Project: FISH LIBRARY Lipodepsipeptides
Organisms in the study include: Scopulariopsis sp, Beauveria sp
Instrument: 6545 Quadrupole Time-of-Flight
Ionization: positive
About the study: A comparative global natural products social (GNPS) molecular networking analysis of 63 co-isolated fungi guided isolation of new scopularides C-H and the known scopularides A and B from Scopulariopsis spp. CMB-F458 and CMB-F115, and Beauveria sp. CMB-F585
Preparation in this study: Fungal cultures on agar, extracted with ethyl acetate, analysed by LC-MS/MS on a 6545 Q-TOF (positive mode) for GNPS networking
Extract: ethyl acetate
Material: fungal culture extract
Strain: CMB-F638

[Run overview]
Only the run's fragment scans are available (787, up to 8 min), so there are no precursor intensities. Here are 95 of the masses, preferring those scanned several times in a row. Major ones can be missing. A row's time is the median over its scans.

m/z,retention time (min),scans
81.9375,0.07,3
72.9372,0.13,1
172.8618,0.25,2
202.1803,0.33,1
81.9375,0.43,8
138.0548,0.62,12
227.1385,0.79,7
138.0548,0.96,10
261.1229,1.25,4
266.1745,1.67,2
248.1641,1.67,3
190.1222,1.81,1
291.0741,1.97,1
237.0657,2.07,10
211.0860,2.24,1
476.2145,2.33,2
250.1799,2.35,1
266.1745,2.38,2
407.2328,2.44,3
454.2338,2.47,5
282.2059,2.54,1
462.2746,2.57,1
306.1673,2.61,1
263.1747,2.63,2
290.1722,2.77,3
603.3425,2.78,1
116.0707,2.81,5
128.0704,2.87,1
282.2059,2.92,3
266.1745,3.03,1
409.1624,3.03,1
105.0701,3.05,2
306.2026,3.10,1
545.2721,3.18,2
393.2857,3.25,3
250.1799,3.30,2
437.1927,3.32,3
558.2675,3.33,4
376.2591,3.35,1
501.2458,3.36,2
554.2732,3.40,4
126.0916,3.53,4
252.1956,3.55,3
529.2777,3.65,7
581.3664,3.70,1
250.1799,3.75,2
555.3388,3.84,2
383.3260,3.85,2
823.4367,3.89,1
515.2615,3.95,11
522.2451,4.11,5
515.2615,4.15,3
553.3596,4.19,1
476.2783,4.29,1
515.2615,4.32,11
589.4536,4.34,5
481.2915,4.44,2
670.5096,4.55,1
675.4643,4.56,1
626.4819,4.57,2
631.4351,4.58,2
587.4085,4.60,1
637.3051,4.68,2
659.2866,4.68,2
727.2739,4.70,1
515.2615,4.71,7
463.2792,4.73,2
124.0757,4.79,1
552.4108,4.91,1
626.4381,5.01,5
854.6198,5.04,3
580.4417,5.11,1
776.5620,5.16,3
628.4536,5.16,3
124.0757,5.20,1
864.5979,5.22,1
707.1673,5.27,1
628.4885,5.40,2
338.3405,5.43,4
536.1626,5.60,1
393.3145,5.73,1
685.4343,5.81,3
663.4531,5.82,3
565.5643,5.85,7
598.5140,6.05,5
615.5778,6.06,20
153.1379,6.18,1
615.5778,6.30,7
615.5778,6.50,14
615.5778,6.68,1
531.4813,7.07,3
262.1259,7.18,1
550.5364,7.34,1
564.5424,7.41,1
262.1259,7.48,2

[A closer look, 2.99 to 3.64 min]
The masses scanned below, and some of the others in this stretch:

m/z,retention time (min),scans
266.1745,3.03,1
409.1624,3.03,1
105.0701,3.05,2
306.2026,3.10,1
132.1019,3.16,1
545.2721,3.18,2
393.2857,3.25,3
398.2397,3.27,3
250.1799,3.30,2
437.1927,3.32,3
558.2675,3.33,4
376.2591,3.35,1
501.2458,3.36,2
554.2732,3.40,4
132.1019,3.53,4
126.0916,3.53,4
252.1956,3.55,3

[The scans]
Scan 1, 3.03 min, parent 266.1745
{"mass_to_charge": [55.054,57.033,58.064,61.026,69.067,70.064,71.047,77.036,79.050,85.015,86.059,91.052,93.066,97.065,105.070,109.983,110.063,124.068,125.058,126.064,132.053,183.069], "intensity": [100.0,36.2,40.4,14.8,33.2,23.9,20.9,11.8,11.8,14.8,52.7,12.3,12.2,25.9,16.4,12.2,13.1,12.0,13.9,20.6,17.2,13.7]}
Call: Likely formula C15H23NO3 ([M+H]+, ion C15H24NO3+). Confidence 0.82.
Peaks:
55.054 C4H7+
57.033 C3H5O+
58.064 C3H8N+
70.064 C4H8N+
71.047 C4H7O+
77.036 C6H5+
86.059 C4H8NO+
91.052 C7H7+
97.065 C6H9O+
105.070 C8H9+
125.058 C7H9O2+

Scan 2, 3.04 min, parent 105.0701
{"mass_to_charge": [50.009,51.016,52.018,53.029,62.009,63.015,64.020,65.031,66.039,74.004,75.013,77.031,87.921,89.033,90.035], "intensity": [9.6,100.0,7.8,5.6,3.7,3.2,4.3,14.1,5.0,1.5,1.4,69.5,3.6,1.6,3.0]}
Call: Tentative composition C8H9+. A better scan would help confirm this. Much of the strong signal is not assigned to this ion.

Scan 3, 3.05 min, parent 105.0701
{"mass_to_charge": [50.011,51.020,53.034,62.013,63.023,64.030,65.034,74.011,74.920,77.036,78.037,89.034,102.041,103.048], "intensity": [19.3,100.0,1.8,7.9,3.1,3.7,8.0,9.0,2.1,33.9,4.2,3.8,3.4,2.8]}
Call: Tentative composition C8H9+. A better scan would help confirm this. Much of the strong signal is not assigned to this ion.

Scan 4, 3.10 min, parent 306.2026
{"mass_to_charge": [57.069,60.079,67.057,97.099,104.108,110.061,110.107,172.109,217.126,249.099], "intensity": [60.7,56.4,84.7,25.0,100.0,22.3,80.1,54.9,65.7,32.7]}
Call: Small ions: 104.108 C5H14NO+, 97.099 C7H13+, 60.079 C3H10N+, 57.069 C4H9+. Often a marker: 104.108 (choline); isomers are possible.

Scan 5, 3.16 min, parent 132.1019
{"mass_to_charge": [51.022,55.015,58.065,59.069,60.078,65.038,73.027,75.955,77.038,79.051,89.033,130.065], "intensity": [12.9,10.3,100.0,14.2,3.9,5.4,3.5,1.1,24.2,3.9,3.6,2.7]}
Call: Composition C6H14NO2+; not identified further. A better scan would help confirm this. Confidence 0.98.
Peaks:
51.022 C4H3+
58.065 C3H8N+
65.038 C5H5+
Possible structures (probability):
Alanine betaine, CC(C(=O)[O-])[N+](C)(C)C as [M+H]+: 26%
(2-methoxy-2-oxoethyl)-trimethylazanium, COC(=O)C[N+](C)(C)C as [M]+: 5%
Beta-alanine betaine, C[N+](C)(C)CCC(=O)[O-] as [M+H]+: 4%
(3-hydroxy-2-oxopropyl)-trimethylazanium, C[N+](C)(C)CC(=O)CO as [M]+: 3%
none of these: 62%

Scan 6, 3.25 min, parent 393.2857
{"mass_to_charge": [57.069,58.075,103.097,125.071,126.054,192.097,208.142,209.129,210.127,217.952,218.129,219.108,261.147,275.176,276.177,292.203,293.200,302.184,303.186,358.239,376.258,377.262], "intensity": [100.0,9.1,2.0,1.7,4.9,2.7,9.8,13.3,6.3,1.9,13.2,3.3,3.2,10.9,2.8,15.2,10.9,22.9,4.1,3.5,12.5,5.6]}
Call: Tentatively CC(C)(C)C(=O)Nc1cc(NC(=O)C(C)(C)C)cc(NC(=O)C(C)(C)C)c1 (C21H33N3O3, [M+NH4]+). Confidence 0.69.
Peaks:
57.069 C4H9+
126.054 C6H8NO2+
208.142 C11H18N3O+
209.129 C11H17N2O2+
210.127 C15H16N+
218.129 C12H16N3O+
275.176 C16H23N2O2+
292.203 C16H26N3O2+
293.200 C20H25N2+
376.258 C21H34N3O3+
Possible structures for C21H33N3O3 [M+NH4]+ (probability):
CC(C)(C)C(=O)Nc1cc(NC(=O)C(C)(C)C)cc(NC(=O)C(C)(C)C)c1: 69%
CC(C)(C)C(=O)Nc1cccc(NC(=O)C(C)(C)C)c1NC(=O)C(C)(C)C: 4%
none of these: 27%

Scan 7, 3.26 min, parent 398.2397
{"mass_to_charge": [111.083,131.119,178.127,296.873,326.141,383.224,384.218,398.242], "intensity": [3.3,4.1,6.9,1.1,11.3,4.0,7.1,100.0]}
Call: Composition C21H33N3NaO3+; not identified further. Another ion of the same compound would help confirm this.

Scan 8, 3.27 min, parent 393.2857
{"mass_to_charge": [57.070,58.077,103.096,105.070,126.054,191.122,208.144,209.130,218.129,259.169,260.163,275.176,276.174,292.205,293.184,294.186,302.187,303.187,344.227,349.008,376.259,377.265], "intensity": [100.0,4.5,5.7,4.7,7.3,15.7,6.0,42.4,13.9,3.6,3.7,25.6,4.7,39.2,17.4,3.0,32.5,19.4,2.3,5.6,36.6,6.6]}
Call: Tentatively CC(C)(C)C(=O)Nc1cc(NC(=O)C(C)(C)C)cc(NC(=O)C(C)(C)C)c1 (C21H33N3O3, [M+NH4]+). Confidence 0.70.
Peaks:
57.070 C4H9+
105.070 C8H9+
126.054 C6H8NO2+
208.144 C11H18N3O+
209.130 C16H17+
218.129 C12H16N3O+
275.176 C16H23N2O2+
293.184 C16H25N2O3+
376.259 C21H34N3O3+
Possible structures for C21H33N3O3 [M+NH4]+ (probability):
CC(C)(C)C(=O)Nc1cc(NC(=O)C(C)(C)C)cc(NC(=O)C(C)(C)C)c1: 70%
CC(C)(C)C(=O)Nc1cccc(NC(=O)C(C)(C)C)c1NC(=O)C(C)(C)C: 4%
none of these: 26%

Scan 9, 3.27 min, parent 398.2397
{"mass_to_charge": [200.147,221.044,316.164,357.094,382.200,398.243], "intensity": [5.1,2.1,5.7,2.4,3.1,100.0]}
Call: Tentative composition C21H33N3NaO3+. Another ion of the same compound would help confirm this.

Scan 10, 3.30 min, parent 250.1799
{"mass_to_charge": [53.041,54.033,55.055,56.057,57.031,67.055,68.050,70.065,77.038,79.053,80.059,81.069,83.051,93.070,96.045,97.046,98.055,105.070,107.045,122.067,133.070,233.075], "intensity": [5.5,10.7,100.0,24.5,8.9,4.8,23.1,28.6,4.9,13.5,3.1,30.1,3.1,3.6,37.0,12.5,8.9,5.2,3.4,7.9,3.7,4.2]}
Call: Likely formula C15H23NO2 ([M+H]+, ion C15H24NO2+). Confidence 0.87.
Peaks:
54.033 C3H4N+
55.055 C4H7+
67.055 C5H7+
68.050 C4H6N+
70.065 C4H8N+
77.038 C6H5+
79.053 C6H7+
81.069 C6H9+
96.045 C5H6NO+
105.070 C8H9+
Possible structures for C15H23NO2 [M+H]+ (probability):
1-(2,3-dihydro-1H-pyrrol-1-yl)-2-methyldec-8-ene-1,3-dione, CC=CCCCCC(=O)C(C)C(=O)N1C=CCC1: 22%
none of these: 78%

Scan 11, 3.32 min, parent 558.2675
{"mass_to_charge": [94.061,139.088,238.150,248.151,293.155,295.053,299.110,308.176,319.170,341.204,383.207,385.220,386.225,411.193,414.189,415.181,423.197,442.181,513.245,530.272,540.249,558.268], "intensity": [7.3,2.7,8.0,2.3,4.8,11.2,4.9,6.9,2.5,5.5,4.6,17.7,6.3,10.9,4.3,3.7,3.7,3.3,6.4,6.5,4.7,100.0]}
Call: Precursor loses CO to 530.272, CH3NO to 513.245.

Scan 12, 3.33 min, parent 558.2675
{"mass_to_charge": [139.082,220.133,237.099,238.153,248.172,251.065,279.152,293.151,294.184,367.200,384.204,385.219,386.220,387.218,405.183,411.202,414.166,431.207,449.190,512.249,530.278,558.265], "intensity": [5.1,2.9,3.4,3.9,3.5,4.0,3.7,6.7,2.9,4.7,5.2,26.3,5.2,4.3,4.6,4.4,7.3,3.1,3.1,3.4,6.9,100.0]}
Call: Precursor loses CO to 530.278.

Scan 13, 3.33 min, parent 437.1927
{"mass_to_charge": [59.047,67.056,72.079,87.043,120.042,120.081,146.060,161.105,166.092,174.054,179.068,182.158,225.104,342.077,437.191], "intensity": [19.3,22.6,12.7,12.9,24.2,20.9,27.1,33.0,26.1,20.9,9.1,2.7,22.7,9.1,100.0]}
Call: Small ions: 87.043 C4H7O2+, 72.079 C4H10N+.

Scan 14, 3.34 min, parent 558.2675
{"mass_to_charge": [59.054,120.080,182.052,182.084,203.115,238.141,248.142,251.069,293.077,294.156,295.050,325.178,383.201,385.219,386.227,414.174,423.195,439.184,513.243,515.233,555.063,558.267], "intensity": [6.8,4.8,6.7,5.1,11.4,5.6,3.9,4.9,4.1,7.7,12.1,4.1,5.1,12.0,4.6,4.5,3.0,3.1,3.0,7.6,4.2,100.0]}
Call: Precursor loses CH3NO to 513.243.

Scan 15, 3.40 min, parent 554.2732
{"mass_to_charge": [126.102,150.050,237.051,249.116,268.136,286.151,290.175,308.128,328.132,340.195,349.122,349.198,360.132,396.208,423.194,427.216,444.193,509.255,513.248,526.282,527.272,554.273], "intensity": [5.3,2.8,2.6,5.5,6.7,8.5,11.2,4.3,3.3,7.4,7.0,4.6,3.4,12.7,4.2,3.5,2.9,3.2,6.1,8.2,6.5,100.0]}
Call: Precursor loses CO to 526.282, CH3NO to 509.255.

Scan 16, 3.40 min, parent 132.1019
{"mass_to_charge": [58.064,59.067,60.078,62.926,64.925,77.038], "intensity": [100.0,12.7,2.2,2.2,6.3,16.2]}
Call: Composition C6H14NO2+; not identified further. A better scan would help confirm this. Confidence 0.98.
Peaks:
58.064 C3H8N+
Possible structures (probability):
Alanine betaine, CC(C(=O)[O-])[N+](C)(C)C as [M+H]+: 30%
(2-methoxy-2-oxoethyl)-trimethylazanium, COC(=O)C[N+](C)(C)C as [M]+: 6%
Beta-alanine betaine, C[N+](C)(C)CCC(=O)[O-] as [M+H]+: 4%
(3-hydroxy-2-oxopropyl)-trimethylazanium, C[N+](C)(C)CC(=O)CO as [M]+: 3%
none of these: 57%

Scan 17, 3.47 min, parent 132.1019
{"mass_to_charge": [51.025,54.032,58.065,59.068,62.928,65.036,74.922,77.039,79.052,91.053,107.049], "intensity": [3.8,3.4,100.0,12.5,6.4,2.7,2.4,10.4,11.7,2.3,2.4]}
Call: Composition C6H14NO2+; not identified further. A better scan would help confirm this. Confidence 0.98.
Peaks:
58.065 C3H8N+
Possible structures (probability):
Alanine betaine, CC(C(=O)[O-])[N+](C)(C)C as [M+H]+: 30%
(2-methoxy-2-oxoethyl)-trimethylazanium, COC(=O)C[N+](C)(C)C as [M]+: 6%
Beta-alanine betaine, C[N+](C)(C)CCC(=O)[O-] as [M+H]+: 4%
(3-hydroxy-2-oxopropyl)-trimethylazanium, C[N+](C)(C)CC(=O)CO as [M]+: 3%
none of these: 57%

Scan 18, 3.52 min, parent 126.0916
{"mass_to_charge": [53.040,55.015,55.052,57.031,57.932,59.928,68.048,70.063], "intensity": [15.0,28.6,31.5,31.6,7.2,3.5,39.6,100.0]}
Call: Composition C7H12NO+; not identified further. A better scan would help confirm this. Confidence 0.97.
Peaks:
53.040 C4H5+
55.052 C4H7+
68.048 C4H6N+
70.063 C4H8N+
Possible structures for C7H11NO [M+H]+ (probability):
CCC(=O)C1=NCCC1: 15%
3-prop-2-ynoxypyrrolidine, C#CCOC1CCNC1: 5%
none of these: 80%

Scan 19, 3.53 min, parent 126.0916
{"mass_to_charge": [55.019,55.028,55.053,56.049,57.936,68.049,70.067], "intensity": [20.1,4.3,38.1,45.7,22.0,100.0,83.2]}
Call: Composition C7H12NO+; not identified further. A better scan would help confirm this. Confidence 0.96.
Peaks:
55.019 C3H3O+
55.053 C4H7+
56.049 C3H6N+
68.049 C4H6N+
70.067 C4H8N+
Possible structures for C7H11NO [M+H]+ (probability):
CCC(=O)C1=NCCC1: 15%
3-prop-2-ynoxypyrrolidine, C#CCOC1CCNC1: 5%
none of these: 80%

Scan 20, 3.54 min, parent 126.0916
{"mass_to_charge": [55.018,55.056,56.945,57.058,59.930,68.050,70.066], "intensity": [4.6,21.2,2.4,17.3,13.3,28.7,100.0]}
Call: Likely formula C7H11NO ([M+H]+, ion C7H12NO+). A better scan would help confirm this. Confidence 0.75.
Peaks:
55.018 C3H3O+
68.050 C4H6N+
70.066 C4H8N+
Possible structures for C7H11NO [M+H]+ (probability):
2-Ethyl-4,5-dimethyloxazole, CCc1nc(C)c(C)o1: 27%
none of these: 73%

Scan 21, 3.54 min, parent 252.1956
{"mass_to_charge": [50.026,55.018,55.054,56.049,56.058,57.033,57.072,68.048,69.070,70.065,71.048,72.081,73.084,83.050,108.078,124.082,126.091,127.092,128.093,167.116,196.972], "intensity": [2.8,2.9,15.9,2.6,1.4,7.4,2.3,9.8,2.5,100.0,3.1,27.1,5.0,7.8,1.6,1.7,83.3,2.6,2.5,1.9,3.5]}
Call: Tentative formulas, best first: C15H26NO2+ 0.61. Top candidate: [M+H]+ of C15H25NO2. If C15H26NO2+: assigned product ions: 126.091 C7H12NO+, 83.050 C5H7O+, 72.081 C4H10N+, 70.065 C4H8N+, 68.048 C4H6N+, 57.033 C3H5O+, 55.054 C4H7+.

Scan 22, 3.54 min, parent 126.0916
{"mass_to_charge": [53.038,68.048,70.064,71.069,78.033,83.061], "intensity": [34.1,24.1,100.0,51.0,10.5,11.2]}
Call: Likely formula C7H11NO ([M+H]+, ion C7H12NO+). Confidence 0.75.
Peaks:
53.038 C4H5+
68.048 C4H6N+
70.064 C4H8N+
78.033 C5H4N+
Possible structures for C7H11NO [M+H]+ (probability):
CCC(=O)C1=NCCC1: 17%
3-prop-2-ynoxypyrrolidine, C#CCOC1CCNC1: 5%
none of these: 78%

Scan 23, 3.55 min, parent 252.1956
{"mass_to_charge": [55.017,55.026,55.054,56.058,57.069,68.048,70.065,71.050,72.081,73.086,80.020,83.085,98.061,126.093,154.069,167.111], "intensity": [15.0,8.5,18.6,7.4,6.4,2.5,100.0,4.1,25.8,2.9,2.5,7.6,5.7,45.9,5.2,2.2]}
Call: Tentative formulas, best first: C15H26NO2+ 0.76. Top candidate: [M+H]+ of C15H25NO2. If C15H26NO2+: assigned product ions: 126.093 C7H12NO+, 98.061 C5H8NO+, 83.085 C6H11+, 72.081 C4H10N+, 71.050 C4H7O+, 70.065 C4H8N+, 57.069 C4H9+, 55.054 C4H7+, 55.017 C3H3O+.

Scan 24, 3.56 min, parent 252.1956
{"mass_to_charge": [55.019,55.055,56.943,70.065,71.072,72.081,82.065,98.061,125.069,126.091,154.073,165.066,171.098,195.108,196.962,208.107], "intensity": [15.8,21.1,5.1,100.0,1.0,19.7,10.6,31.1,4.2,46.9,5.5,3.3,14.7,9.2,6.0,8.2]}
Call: Tentative formulas, best first: C15H26NO2+ 0.72. Top candidate: [M+H]+ of C15H25NO2. If C15H26NO2+: fragment formulas: 126.091 C7H12NO+, 98.061 C5H8NO+, 82.065 C5H8N+, 72.081 C4H10N+, 70.065 C4H8N+, 55.055 C4H7+, 55.019 C3H3O+.

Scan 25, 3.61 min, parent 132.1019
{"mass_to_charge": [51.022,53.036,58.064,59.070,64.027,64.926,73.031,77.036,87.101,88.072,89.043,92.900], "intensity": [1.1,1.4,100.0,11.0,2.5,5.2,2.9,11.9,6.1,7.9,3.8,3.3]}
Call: Likely formula C6H13NO2 ([M+H]+, ion C6H14NO2+). Confidence 0.85.
Peaks:
58.064 C3H8N+

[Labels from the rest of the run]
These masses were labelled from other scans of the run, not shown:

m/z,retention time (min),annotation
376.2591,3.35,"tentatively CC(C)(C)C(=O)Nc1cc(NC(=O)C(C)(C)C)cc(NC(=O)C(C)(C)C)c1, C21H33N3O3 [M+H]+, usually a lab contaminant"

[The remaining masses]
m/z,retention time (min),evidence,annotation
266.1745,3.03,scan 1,probably C15H23NO3 [M+H]+
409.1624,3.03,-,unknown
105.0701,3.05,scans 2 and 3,tentatively C8H9+ (the spectrum may be mixed)
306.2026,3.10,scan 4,unknown
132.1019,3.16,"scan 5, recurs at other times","probably C6H14NO2+ (perhaps background, or a peak's tail)"
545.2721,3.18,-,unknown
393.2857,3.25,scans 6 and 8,"tentatively CC(C)(C)C(=O)Nc1cc(NC(=O)C(C)(C)C)cc(NC(=O)C(C)(C)C)c1, C21H33N3O3 [M+NH4]+, usually a lab contaminant"
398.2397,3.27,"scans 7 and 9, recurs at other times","probably C21H33N3NaO3+ (perhaps background, or a peak's tail)"
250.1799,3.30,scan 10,probably C15H23NO2 [M+H]+
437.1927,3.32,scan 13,unknown
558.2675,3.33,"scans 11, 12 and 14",unknown
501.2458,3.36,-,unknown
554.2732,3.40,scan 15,unknown
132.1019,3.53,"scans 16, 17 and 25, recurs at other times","probably C6H13NO2 [M+H]+ (perhaps background, or a peak's tail)"
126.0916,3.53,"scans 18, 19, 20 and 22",probably C7H11NO [M+H]+
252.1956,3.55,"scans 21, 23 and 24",unknown